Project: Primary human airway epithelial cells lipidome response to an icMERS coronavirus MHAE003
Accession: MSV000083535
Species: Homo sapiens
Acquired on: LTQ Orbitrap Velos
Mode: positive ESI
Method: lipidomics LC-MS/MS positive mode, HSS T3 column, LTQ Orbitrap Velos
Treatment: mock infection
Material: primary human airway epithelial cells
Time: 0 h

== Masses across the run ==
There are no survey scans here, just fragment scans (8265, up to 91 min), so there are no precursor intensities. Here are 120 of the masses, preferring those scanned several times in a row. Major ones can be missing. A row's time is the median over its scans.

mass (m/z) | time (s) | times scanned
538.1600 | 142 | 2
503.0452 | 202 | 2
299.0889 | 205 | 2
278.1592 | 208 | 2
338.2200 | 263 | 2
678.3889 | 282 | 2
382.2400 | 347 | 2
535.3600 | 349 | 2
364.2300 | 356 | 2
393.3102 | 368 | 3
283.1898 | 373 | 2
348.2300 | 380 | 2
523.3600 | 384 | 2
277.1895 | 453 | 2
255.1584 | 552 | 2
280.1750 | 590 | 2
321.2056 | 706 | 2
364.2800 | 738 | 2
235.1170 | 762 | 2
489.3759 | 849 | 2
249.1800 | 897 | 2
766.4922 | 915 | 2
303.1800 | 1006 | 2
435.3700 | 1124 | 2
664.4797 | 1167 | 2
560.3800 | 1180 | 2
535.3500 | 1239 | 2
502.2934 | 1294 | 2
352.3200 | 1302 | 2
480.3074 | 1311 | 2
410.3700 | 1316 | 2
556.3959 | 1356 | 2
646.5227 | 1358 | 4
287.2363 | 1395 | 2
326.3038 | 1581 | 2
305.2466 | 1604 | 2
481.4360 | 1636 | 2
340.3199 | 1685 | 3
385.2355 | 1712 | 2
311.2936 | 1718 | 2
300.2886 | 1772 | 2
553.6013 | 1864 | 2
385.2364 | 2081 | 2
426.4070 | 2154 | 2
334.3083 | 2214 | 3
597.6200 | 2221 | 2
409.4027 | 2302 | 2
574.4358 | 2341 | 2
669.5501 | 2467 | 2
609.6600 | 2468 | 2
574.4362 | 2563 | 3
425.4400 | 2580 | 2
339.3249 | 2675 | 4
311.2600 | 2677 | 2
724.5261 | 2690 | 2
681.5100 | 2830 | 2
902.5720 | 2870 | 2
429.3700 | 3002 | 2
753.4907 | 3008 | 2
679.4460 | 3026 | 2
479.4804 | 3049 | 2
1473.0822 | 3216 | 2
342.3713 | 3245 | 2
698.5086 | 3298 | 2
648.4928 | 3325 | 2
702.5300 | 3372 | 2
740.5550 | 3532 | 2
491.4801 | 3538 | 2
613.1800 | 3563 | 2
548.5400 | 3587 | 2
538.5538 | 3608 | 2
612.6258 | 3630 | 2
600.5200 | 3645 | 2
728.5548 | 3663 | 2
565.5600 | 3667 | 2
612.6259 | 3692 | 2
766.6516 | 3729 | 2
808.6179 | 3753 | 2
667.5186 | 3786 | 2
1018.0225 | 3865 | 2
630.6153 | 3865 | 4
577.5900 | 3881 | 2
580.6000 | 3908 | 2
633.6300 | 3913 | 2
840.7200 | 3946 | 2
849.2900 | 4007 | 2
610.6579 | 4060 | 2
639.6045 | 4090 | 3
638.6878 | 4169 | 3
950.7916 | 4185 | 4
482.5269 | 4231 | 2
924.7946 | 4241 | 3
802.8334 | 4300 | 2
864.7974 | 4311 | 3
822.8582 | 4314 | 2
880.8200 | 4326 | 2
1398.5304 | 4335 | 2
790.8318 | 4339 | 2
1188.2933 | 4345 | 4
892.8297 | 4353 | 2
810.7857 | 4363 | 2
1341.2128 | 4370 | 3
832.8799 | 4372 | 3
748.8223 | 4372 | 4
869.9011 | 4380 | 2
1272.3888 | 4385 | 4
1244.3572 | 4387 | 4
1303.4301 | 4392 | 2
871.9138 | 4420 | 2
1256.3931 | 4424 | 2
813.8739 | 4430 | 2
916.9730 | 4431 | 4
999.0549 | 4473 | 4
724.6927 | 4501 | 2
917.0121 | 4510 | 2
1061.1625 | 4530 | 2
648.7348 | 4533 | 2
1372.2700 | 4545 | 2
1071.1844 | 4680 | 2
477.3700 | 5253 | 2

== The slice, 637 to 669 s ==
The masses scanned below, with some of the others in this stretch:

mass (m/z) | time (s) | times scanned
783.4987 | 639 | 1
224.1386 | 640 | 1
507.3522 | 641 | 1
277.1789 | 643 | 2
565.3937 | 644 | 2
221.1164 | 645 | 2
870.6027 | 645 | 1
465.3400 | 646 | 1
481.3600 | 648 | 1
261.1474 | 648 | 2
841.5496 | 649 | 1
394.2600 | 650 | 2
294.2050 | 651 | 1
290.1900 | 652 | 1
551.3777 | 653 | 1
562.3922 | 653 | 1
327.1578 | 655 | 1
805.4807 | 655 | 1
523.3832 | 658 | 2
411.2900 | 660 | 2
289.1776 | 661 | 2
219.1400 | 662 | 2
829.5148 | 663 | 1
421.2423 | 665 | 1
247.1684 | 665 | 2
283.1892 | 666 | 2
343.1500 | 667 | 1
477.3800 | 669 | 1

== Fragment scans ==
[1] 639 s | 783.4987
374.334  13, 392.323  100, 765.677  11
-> Best ion formula, uncertain: C42H67N6O8+. This ion alone may not settle the call.
Assigned peaks: 392.323 C18H42N5O4+

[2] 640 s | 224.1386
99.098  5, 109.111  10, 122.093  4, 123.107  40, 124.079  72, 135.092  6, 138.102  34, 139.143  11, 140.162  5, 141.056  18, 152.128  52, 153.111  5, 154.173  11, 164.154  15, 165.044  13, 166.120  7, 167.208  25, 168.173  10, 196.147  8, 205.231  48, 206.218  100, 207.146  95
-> Composition C11H18N3O2+; not identified further. A better scan would help confirm this. Some main peaks are unassigned, so the spectrum may be mixed.

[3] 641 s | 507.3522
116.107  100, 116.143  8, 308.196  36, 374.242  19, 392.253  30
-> Low-mass fragments fit 116.143 C7H18N+. Tentative formulas, best first: C27H47N4O5+, score 0.14.

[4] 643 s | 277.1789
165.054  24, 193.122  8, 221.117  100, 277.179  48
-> Ion C17H25O3+, likely [M+H]+ of C17H24O3; structure open.
Assigned peaks: 165.054 C9H9O3+ (loss of C8H16); 193.122 C12H17O2+ (loss of C5H8O); 221.117 C13H17O3+ (loss of C4H8); 277.179 C17H25O3+ (precursor)

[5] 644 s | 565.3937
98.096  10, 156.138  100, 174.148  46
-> Low-mass fragments fit 98.096 C6H12N+. Tentative formulas, best first: C30H53N4O6+, score 0.14; C28H58N2O7P+, score 0.11.

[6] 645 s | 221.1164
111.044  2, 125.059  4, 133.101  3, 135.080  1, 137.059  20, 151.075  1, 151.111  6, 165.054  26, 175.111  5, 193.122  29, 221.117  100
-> Composition C13H17O3+; not identified further.
Assigned peaks: 111.044 C6H7O2+ (loss of C7H10O); 125.059 C7H9O2+ (loss of C6H8O); 133.101 C10H13+ (loss of C3H4O3); 135.080 C9H11O+ (loss of C4H6O2); 137.059 C8H9O2+ (loss of C5H8O); 151.075 C9H11O2+ (loss of C4H6O); 151.111 C10H15O+ (loss of C3H2O2); 165.054 C9H9O3+ (loss of C4H8); 175.111 C12H15O+ (loss of CH2O2); 193.122 C12H17O2+ (loss of CO); 221.117 C13H17O3+ (precursor)

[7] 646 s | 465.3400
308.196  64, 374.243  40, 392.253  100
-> Tentative formulas, best first: C25H45N4O4+, score 0.17.

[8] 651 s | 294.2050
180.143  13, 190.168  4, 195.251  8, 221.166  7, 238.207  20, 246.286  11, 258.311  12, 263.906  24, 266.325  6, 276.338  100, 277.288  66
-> Best ion formula, uncertain: C17H28NO3+. Some main peaks are unassigned, so the spectrum may be mixed.

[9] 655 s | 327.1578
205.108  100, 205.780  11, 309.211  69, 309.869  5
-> Composition C20H23O4+; not identified further. A better scan would help confirm this. Some main peaks are unassigned, so the spectrum may be mixed.

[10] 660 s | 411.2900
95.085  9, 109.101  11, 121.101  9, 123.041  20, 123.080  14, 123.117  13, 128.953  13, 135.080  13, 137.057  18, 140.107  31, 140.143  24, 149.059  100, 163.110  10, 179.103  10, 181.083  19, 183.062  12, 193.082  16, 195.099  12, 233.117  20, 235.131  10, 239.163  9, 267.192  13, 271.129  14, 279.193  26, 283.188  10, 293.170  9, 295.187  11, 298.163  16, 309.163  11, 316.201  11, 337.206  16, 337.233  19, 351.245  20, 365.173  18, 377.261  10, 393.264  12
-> Low-mass fragments fit 140.143 C9H18N+, 123.117 C9H15+, 123.080 C8H11O+, 121.101 C9H13+, 109.101 C8H13+, 95.085 C7H11+.

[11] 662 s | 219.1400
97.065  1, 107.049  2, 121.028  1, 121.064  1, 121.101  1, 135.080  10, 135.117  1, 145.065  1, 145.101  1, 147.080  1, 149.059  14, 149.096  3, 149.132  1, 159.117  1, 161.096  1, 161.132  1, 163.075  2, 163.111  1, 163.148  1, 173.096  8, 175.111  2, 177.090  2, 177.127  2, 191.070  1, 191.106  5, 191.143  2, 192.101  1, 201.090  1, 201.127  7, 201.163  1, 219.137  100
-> No annotation.

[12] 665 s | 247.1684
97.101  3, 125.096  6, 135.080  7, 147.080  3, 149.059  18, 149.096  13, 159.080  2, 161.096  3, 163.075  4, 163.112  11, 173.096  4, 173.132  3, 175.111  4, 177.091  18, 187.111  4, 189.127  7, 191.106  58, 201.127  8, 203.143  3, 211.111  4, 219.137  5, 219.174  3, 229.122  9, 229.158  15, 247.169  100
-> Composition C16H23O2+; not identified further.
Assigned peaks: 97.101 C7H13+ (loss of C9H10O2); 125.096 C8H13O+ (loss of C8H10O); 135.080 C9H11O+ (loss of C7H12O); 147.080 C10H11O+ (loss of C6H12O); 149.059 C9H9O2+ (loss of C7H14); 149.096 C10H13O+ (loss of C6H10O); 159.080 C11H11O+ (loss of C5H12O); 161.096 C11H13O+ (loss of C5H10O); 163.075 C10H11O2+ (loss of C6H12); 163.112 C11H15O+ (loss of C5H8O); 173.096 C12H13O+ (loss of C4H10O); 173.132 C13H17+ (loss of C3H6O2); 175.111 C12H15O+ (loss of C4H8O); 177.091 C11H13O2+ (loss of C5H10); 187.111 C13H15O+ (loss of C3H8O); 189.127 C13H17O+ (loss of C3H6O); 191.106 C12H15O2+ (loss of C4H8); 201.127 C14H17O+ (loss of C2H6O); 203.143 C14H19O+ (loss of C2H4O); 219.137 C14H19O2+ (loss of C2H4); 219.174 C15H23O+ (loss of CO); 229.158 C16H21O+ (loss of H2O); 247.169 C16H23O2+ (precursor)

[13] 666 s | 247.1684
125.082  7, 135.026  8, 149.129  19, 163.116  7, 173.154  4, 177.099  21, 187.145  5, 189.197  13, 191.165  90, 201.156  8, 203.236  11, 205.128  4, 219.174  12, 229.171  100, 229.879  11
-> Composition C16H23O2+; not identified further. A better scan would help confirm this. Some main peaks are unassigned, so the spectrum may be mixed.

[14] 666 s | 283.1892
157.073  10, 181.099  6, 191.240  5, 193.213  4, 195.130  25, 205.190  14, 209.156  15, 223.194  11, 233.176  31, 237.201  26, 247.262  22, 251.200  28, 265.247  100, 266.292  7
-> Best ion formula, uncertain: C16H27O4+. A better scan would help confirm this. Some main peaks are unassigned, so the spectrum may be mixed.

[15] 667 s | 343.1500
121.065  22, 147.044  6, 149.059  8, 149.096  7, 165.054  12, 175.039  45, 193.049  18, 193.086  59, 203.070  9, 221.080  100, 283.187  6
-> Ion C20H23O5+, likely [M+H]+ of C20H22O5; structure open. A better scan would help confirm this.
Assigned peaks: 121.065 C8H9O+; 147.044 C9H7O2+ (loss of C11H16O3); 149.059 C9H9O2+ (loss of C11H14O3); 149.096 C10H13O+ (loss of C10H10O4); 165.054 C9H9O3+ (loss of C11H14O2); 175.039 C10H7O3+ (loss of C10H16O2); 193.049 C10H9O4+ (loss of C10H14O); 193.086 C11H13O3+ (loss of C9H10O2); 203.070 C12H11O3+ (loss of C8H12O2); 221.080 C12H13O4+ (loss of C8H10O)

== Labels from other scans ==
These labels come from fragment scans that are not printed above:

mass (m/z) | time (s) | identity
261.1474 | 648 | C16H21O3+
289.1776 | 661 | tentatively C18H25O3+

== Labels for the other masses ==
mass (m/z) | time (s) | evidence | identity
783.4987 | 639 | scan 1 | tentatively C42H67N6O8+
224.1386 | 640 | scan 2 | probably C11H18N3O2+ (the spectrum may be mixed)
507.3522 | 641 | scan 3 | unassigned
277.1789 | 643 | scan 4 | probably C17H24O3 [M+H]+
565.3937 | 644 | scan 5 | unassigned
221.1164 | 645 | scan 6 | C13H17O3+
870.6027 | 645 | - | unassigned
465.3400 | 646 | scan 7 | unassigned
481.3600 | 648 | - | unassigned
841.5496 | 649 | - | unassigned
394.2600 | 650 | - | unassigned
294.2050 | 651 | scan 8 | tentatively C17H28NO3+ (the spectrum may be mixed)
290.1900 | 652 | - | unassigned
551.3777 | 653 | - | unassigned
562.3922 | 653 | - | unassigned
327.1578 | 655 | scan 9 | probably C20H23O4+ (the spectrum may be mixed)
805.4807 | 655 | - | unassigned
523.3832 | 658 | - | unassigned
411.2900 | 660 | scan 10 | unassigned
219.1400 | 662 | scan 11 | unassigned
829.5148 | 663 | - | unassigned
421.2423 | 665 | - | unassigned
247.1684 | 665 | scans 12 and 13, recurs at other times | C16H23O2+ (perhaps background, or a peak's tail)
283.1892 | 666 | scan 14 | tentatively C16H27O4+ (the spectrum may be mixed)
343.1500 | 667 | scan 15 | probably C20H22O5 [M+H]+
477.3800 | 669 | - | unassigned